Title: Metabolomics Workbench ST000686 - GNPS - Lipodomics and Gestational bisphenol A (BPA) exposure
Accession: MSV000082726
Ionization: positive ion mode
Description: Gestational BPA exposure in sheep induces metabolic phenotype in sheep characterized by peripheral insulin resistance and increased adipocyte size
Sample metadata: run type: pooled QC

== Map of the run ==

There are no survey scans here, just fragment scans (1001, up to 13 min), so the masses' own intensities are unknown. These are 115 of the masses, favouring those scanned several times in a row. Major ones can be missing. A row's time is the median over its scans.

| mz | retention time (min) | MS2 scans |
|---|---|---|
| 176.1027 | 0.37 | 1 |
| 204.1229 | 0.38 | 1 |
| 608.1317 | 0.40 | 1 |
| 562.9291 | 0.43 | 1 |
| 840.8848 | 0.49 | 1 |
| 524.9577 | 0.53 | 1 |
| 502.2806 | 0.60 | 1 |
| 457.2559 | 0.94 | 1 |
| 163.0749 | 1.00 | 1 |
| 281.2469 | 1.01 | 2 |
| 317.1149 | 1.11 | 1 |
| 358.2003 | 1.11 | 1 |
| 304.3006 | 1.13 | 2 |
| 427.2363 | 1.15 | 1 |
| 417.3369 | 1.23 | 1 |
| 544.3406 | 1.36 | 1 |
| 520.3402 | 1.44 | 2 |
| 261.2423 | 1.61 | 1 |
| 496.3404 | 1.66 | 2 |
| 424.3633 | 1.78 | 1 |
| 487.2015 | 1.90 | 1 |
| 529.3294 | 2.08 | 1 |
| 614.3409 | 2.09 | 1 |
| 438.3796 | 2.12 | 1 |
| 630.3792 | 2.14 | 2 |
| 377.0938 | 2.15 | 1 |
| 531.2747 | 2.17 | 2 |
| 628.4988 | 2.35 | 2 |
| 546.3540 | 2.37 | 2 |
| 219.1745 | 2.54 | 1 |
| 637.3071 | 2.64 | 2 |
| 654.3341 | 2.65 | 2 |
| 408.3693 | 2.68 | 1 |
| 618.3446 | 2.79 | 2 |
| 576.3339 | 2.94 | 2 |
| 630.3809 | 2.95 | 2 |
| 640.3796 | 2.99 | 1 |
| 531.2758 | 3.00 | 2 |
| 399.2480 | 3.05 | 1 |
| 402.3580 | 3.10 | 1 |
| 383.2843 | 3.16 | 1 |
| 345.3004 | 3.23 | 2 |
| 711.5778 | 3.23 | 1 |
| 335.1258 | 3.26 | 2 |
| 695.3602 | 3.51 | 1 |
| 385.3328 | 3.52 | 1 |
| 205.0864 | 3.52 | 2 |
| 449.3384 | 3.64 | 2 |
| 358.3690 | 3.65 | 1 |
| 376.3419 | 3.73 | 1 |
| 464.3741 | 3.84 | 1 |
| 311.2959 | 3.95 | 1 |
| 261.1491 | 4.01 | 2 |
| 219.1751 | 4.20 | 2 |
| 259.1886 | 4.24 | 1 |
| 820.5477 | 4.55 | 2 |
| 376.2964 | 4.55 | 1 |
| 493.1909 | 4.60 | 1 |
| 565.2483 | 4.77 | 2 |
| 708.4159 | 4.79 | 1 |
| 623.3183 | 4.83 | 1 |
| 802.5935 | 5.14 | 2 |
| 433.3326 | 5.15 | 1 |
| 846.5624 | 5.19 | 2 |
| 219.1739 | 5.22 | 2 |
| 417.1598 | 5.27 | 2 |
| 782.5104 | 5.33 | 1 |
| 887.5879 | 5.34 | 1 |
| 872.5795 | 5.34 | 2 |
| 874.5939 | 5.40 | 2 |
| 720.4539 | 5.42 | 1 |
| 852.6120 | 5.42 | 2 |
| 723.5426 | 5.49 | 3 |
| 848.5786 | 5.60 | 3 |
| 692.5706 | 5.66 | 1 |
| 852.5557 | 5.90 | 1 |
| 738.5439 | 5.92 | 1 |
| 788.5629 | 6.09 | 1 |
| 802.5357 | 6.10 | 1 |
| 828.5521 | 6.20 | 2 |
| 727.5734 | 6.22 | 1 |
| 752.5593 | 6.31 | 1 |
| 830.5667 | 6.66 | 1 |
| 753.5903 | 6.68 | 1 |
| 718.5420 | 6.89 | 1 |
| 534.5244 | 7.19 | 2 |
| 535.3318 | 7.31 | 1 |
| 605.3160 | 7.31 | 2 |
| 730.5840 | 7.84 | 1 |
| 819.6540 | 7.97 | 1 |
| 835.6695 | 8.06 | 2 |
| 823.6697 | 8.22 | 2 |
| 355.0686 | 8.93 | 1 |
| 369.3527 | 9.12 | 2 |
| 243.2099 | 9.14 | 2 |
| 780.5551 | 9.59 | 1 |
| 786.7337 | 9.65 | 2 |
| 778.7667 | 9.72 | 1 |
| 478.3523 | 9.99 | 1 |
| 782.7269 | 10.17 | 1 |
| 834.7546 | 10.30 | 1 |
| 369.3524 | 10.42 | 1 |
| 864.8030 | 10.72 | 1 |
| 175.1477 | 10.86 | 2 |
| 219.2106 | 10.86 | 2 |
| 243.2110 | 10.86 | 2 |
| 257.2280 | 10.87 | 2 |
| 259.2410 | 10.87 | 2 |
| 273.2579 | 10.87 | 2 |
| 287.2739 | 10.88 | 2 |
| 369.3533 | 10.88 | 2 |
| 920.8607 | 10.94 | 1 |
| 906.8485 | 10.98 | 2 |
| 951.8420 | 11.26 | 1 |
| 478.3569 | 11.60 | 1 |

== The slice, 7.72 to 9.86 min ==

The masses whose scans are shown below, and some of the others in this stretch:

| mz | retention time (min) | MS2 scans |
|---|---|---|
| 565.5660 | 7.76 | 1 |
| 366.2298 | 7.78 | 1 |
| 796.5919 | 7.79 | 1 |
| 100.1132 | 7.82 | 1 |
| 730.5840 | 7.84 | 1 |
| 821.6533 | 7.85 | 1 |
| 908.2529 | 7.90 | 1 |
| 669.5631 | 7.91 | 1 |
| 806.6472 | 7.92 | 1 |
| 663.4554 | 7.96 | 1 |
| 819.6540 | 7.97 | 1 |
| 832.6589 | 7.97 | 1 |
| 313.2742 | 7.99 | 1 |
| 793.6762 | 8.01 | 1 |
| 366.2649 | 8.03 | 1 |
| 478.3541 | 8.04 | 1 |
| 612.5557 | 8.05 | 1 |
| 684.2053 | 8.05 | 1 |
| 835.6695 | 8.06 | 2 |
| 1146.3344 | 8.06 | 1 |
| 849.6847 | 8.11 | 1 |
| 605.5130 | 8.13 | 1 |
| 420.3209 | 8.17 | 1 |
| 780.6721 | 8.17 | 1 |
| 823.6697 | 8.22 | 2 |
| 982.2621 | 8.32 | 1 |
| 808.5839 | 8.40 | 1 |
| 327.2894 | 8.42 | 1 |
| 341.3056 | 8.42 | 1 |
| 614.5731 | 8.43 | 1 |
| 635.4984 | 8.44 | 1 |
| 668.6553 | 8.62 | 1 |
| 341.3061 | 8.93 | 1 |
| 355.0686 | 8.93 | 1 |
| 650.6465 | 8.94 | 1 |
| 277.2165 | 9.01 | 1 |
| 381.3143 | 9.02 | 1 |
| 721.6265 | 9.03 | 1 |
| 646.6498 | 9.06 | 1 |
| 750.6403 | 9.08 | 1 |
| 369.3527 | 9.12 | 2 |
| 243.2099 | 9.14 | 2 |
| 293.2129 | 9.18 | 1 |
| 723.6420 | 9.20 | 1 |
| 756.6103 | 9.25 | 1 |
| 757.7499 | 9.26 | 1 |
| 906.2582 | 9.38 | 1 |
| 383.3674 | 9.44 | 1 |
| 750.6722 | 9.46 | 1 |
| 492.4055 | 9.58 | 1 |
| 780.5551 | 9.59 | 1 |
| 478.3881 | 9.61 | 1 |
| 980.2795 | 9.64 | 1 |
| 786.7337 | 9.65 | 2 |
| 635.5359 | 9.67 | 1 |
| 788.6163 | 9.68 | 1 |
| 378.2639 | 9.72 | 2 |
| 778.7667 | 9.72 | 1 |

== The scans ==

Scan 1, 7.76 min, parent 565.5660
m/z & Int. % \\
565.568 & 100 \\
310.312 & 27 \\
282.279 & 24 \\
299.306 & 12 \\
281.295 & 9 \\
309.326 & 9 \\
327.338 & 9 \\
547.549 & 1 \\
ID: Likely N-[2-(hexadecanoylamino)ethyl]octadecanamide, CCCCCCCCCCCCCCCCCC(=O)NCCNC(=O)CCCCCCCCCCCCCCC or a close isomer (C36H72N2O2, [M+H]+). (p = 0.73). Likely class: Fatty Acyls.
Annotated peaks: m/z 281.295 C18H37N2+; m/z 282.279 C18H36NO+; m/z 299.306 C18H39N2O+; m/z 309.326 C20H41N2+; m/z 310.312 C20H40NO+; m/z 327.338 C20H43N2O+; m/z 565.568 C36H73N2O2+ precursor

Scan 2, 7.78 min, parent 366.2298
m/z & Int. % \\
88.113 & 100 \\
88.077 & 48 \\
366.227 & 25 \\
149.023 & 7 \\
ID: Small ions: 88.113 C5H14N+, 88.077 C4H10NO+. Tentative formulas, best first: C20H32NO5+ 0.28. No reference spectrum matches.

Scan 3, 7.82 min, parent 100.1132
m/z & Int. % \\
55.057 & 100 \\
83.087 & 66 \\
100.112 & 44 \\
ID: The ion is C6H14N+.

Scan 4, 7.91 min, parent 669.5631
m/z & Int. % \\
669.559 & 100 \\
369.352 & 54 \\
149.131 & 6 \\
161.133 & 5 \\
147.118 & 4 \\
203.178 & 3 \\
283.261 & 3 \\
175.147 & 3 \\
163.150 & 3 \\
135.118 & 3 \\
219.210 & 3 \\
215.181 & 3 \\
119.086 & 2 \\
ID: Tentative composition C47H73O2+. (p = 0.64).
Annotated peaks: m/z 119.086 C9H11+; m/z 149.131 C11H17+; m/z 161.133 C12H17+; m/z 175.147 C13H19+; m/z 203.178 C15H23+; m/z 219.210 C16H27+; m/z 283.261 C18H35O2+; m/z 369.352 C27H45+; m/z 669.559 C47H73O2+ precursor
Structure candidates for C47H72O2 [M+H]+, most likely first: CC(C=CC1=C(C)CCCC1(C)C)=CC=CC(C)=CC(=O)OC1CCC2(C)C(=CCC3C4CC(C(C)CCCC(C)C)CC4(C)CCC32)C1: 28%; CC(C=CC1=C(C)CCCC1(C)C)=CC=CC(C)=CC(=O)OC1CCC2(C)C(=CCC3C2CCC2(C)C(C(C)CCCC(C)C)CCC32)C1: 13%; not listed: 59%

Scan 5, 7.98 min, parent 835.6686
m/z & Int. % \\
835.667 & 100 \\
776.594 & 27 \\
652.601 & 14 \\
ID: Likely the lipid SM 42:2;O2 (C47H93N2O6P, [M+Na]+). (p = 0.82).
Annotated peaks: m/z 776.594 C44H84NNaO6P+ (loss of C3H9N); m/z 835.667 C47H93N2NaO6P+ precursor

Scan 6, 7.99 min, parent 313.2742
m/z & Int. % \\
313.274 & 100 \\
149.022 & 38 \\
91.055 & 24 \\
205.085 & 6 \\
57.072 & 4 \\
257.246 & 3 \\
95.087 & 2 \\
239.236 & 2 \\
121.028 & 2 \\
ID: The ion is C19H37O3+.

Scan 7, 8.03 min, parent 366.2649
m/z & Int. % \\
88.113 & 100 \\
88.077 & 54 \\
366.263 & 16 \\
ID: Tentative composition C21H36NO4+. (p = 0.85).
Annotated peaks: m/z 88.077 C4H10NO+; m/z 88.113 C5H14N+; m/z 366.263 C21H36NO4+ precursor

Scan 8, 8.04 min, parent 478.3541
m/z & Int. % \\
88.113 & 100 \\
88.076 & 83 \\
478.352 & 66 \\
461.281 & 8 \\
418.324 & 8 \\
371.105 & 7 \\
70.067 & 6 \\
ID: Small ions: 88.113 C5H14N+, 88.076 C4H10NO+. No formula scored well. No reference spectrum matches.

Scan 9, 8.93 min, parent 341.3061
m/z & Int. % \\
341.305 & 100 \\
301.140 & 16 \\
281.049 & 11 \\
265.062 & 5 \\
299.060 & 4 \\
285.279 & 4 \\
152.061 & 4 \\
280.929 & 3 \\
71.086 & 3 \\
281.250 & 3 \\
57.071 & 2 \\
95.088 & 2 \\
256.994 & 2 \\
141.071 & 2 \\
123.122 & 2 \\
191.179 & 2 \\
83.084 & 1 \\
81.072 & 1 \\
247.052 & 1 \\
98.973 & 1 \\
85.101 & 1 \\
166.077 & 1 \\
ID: Small ions: 85.101 C6H13+, 83.084 C6H11+, 71.086 C5H11+, 57.071 C4H9+. No formula scored well. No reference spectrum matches.

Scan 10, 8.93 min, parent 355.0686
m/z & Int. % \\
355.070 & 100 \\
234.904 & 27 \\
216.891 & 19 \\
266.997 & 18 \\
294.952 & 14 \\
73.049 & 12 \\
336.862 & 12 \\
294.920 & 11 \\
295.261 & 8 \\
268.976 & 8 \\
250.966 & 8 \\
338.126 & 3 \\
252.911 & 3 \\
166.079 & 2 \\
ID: Reads as siloxane background ion. This scan alone may not settle the call. (p = 0.93)

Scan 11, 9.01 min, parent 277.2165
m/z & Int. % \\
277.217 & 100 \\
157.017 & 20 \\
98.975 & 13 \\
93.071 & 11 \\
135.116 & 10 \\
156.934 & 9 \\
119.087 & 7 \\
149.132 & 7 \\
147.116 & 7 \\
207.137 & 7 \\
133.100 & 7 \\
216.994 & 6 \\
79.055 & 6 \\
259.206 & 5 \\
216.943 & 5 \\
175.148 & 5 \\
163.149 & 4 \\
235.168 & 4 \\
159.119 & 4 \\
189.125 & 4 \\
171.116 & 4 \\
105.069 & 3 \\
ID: The ion is C18H29O2+.

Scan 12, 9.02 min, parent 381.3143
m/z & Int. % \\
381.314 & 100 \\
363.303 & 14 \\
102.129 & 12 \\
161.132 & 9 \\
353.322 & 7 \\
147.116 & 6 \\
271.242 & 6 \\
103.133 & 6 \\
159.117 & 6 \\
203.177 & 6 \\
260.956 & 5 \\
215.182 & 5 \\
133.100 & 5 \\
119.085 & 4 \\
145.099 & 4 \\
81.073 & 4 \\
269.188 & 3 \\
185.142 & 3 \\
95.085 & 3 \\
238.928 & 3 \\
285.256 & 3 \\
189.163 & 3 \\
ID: Tentative composition C27H41O+. (p = 0.52).
Annotated peaks: m/z 95.085 C7H11+; m/z 119.085 C9H11+; m/z 133.100 C10H13+; m/z 147.116 C11H15+; m/z 159.117 C12H15+; m/z 161.132 C12H17+; m/z 189.163 C14H21+; m/z 269.188 C19H25O+; m/z 271.242 C20H31+; m/z 285.256 C21H33+ (loss of C6H8O); m/z 353.322 C26H41+ (loss of CO); m/z 363.303 C27H39+ (loss of H2O); m/z 381.314 C27H41O+ precursor

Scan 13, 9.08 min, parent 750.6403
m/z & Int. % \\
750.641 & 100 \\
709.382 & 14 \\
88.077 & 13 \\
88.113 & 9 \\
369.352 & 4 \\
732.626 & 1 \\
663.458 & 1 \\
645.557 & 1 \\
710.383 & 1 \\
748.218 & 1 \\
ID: Small ions: 88.113 C5H14N+, 88.077 C4H10NO+. No formula scored well. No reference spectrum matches.

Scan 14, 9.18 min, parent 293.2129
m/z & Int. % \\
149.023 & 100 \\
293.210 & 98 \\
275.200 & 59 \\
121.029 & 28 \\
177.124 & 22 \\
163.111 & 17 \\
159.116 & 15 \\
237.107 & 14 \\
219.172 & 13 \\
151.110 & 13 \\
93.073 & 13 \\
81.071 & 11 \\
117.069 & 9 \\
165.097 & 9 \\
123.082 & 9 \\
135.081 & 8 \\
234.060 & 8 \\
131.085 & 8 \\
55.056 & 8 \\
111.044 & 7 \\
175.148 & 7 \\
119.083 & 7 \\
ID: Tentative composition C18H29O3+.

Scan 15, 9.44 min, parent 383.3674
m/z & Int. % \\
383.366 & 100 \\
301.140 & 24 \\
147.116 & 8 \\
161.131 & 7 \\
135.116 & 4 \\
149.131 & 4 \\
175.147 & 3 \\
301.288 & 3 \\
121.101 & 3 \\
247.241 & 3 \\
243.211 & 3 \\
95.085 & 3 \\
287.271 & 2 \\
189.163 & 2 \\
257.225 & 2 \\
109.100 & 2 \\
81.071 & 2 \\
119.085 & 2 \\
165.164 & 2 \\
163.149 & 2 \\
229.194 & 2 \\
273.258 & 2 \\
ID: The ion is C28H47+. (p = 0.91). Likely class: Steroids and steroid derivatives.
Annotated peaks: m/z 81.071 C6H9+; m/z 95.085 C7H11+; m/z 109.100 C8H13+; m/z 119.085 C9H11+; m/z 121.101 C9H13+; m/z 135.116 C10H15+; m/z 147.116 C11H15+; m/z 161.131 C12H17+; m/z 163.149 C12H19+; m/z 165.164 C12H21+; m/z 175.147 C13H19+; m/z 189.163 C14H21+; m/z 229.194 C17H25+; m/z 243.211 C18H27+; m/z 247.241 C18H31+; m/z 257.225 C19H29+; m/z 273.258 C20H33+; m/z 287.271 C21H35+ (loss of C7H12); m/z 301.288 C22H37+ (loss of C6H10); m/z 383.366 C28H47+ precursor
Structure candidates, most likely first: Campesterol, CC(C)C(C)CCC(C)C1CCC2C3CC=C4CC(O)CCC4(C)C3CCC12C as [M+H-H2O]+: 13%; C=C1CCC2(C)C(=CCC3C2CCC2(C)C(C(C)CCCC(C)C)CCC32)C1 as [M+H]+: 7%; 6alpha-hydroxycampestanol, CC(C)C(C)CCC(C)C1CCC2C3CC(O)C4CC(O)CCC4(C)C3CCC12C as [M+H-2H2O]+: 4%; not listed: 76%

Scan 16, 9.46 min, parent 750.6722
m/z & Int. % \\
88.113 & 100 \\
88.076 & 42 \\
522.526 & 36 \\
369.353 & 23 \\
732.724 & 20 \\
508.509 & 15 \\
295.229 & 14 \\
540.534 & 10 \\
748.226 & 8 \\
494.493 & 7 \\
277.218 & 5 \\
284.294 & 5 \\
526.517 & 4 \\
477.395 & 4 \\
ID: Tentative composition C50H88NO3+. (p = 0.59).
Annotated peaks: m/z 277.218 C18H29O2+; m/z 284.294 C18H38NO+; m/z 369.353 C27H45+; m/z 494.493 C32H64NO2+; m/z 508.509 C33H66NO2+; m/z 522.526 C34H68NO2+; m/z 526.517 C33H68NO3+; m/z 540.534 C34H70NO3+

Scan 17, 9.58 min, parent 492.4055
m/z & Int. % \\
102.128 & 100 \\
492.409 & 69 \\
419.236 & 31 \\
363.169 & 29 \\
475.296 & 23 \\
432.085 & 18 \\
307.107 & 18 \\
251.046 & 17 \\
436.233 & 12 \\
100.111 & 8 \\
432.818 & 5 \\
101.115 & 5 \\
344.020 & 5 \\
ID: Small ions: 102.128 C6H16N+, 100.111 C6H14N+. No formula scored well. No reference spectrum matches.

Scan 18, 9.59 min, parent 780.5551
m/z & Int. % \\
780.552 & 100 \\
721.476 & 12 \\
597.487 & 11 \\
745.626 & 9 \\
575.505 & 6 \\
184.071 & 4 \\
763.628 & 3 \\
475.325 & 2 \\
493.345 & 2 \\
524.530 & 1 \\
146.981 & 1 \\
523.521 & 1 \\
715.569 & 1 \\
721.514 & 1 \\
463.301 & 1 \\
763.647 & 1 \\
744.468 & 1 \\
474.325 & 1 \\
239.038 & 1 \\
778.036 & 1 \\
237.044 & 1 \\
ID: A weak lead: PC 36:5, C44H78NO8P, [M+H]+. This scan alone may not settle the call. (p = 0.59).
Annotated peaks: m/z 493.345 C29H50O4P+; m/z 523.521 C38H67+; m/z 721.476 C41H70O8P+ (loss of C3H9N); m/z 721.514 C42H74O7P+ (loss of C2H5NO); m/z 780.552 C44H79NO8P+ precursor

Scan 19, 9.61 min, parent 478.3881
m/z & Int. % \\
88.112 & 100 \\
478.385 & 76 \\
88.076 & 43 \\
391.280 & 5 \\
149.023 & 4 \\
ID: Tentative composition C29H52NO4+. This scan alone may not settle the call. (p = 0.75).
Annotated peaks: m/z 88.076 C4H10NO+; m/z 88.112 C5H14N+; m/z 149.023 C8H5O3+; m/z 478.385 C29H52NO4+ precursor

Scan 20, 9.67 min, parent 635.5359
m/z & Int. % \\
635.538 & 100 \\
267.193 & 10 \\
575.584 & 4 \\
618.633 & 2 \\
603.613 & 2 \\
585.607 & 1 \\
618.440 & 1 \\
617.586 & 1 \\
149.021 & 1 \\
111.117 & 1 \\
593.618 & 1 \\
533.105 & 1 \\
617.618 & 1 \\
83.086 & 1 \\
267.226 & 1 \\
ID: Small ions: 111.117 C8H15+, 83.086 C6H11+. No formula scored well. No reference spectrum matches.

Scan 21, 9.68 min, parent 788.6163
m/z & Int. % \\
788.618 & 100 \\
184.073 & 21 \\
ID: C44H87NO8P+; most likely C44H86NO8P as [M+H]+. No structure assigned. (p = 0.92). Likely class: Glycerophospholipids.
Annotated peaks: m/z 184.073 C5H15NO4P+; m/z 788.618 C44H87NO8P+ precursor

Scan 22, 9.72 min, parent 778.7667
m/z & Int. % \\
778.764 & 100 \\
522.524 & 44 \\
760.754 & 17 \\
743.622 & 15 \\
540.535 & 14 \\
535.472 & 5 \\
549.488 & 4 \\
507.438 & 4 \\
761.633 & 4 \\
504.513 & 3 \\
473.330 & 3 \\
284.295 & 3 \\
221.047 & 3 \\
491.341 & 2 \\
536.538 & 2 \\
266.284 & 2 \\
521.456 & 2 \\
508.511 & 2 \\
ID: Tentative composition C50H100NO4+. (p = 0.67).
Annotated peaks: m/z 266.284 C18H36N+; m/z 284.295 C18H38NO+; m/z 504.513 C34H66NO+; m/z 508.511 C33H66NO2+; m/z 522.524 C34H68NO2+; m/z 536.538 C35H70NO2+; m/z 540.535 C34H70NO3+; m/z 760.754 C50H98NO3+ (loss of H2O); m/z 778.764 C50H100NO4+ precursor
Structure candidates for C50H99NO4 [M+H]+, most likely first: CCCCCCCCCCCCCCCC(=O)NC(COC(=O)CCCCCCCCCCCCCCC)C(O)CCCCCCCCCCCCCCC (in silico): 12%; not listed: 88%

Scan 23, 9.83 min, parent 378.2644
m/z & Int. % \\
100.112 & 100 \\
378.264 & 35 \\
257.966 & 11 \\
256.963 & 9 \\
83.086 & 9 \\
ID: C22H36NO4+; most likely C22H35NO4 as [M+H]+. No structure assigned. (p = 0.79). Likely class: Benzene and substituted derivatives. This scan alone may not settle the call.
Annotated peaks: m/z 83.086 C6H11+; m/z 100.112 C6H14N+; m/z 378.264 C22H36NO4+ precursor
Structure candidates for C22H35NO4 [M+H]+, most likely first: CCCCCCCCOC(=O)c1ccccc1C(=O)OCCN(CC)CC: 14%; not listed: 86%

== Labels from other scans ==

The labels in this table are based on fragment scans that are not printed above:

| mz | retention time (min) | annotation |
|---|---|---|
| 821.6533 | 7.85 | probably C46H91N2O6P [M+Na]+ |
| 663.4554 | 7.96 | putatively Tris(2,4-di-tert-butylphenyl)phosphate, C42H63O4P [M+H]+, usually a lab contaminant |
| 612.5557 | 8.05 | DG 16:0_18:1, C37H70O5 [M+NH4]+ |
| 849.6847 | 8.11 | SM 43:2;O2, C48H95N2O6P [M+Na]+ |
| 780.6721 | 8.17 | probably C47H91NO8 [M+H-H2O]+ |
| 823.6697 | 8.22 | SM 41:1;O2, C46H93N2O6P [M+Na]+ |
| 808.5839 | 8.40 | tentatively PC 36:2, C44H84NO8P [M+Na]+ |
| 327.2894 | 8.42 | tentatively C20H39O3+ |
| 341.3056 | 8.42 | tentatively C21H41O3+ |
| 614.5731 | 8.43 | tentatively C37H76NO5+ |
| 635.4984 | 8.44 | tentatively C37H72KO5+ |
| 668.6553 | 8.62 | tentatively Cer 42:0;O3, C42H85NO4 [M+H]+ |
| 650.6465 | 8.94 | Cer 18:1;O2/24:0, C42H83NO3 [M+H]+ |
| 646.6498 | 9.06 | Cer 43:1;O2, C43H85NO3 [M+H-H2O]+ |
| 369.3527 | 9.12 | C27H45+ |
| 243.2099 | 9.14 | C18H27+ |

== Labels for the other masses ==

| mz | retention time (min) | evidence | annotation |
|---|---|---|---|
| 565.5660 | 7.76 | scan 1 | likely N-[2-(hexadecanoylamino)ethyl]octadecanamide or an isomer, C36H72N2O2 [M+H]+, usually a lab contaminant |
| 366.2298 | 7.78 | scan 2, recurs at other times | unlabelled (perhaps background, or a peak's tail) |
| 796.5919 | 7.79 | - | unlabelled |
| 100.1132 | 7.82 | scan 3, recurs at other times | probably C6H14N+ (perhaps background, or a peak's tail) |
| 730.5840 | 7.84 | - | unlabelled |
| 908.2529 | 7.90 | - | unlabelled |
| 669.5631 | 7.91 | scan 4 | tentatively C47H73O2+ |
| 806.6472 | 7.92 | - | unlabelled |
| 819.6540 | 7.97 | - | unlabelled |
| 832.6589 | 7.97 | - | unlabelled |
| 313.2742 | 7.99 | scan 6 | probably C19H37O3+ |
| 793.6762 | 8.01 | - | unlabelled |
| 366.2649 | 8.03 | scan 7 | tentatively C21H36NO4+ |
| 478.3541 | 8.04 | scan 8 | unlabelled |
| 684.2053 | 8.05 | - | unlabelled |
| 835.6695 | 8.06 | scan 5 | likely SM 42:2;O2, C47H93N2O6P [M+Na]+ |
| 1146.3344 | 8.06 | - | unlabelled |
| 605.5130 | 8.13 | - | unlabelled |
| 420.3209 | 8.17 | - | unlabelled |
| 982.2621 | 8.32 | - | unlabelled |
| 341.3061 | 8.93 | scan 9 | unlabelled |
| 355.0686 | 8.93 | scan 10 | probably a siloxane background ion |
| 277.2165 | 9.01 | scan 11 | probably C18H29O2+ |
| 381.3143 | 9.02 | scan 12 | tentatively C27H41O+ |
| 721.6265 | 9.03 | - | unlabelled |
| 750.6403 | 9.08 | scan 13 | unlabelled |
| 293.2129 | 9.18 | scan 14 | tentatively C18H29O3+ |
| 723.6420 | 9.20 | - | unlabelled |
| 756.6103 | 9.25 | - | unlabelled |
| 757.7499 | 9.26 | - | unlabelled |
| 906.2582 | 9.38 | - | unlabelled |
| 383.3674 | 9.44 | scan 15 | C28H47+ |
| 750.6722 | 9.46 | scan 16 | tentatively C50H88NO3+ |
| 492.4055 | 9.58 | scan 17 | unlabelled |
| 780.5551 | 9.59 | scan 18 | tentatively PC 36:5, C44H78NO8P [M+H]+ |
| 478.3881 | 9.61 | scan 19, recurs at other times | tentatively C29H52NO4+ (perhaps background, or a peak's tail) |
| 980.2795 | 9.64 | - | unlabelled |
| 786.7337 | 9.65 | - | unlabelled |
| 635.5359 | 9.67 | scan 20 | unlabelled |
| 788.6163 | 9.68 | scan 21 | probably C44H86NO8P [M+H]+ |
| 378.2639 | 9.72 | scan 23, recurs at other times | probably C22H35NO4 [M+H]+ (perhaps background, or a peak's tail) |
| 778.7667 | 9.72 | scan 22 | tentatively C50H100NO4+ |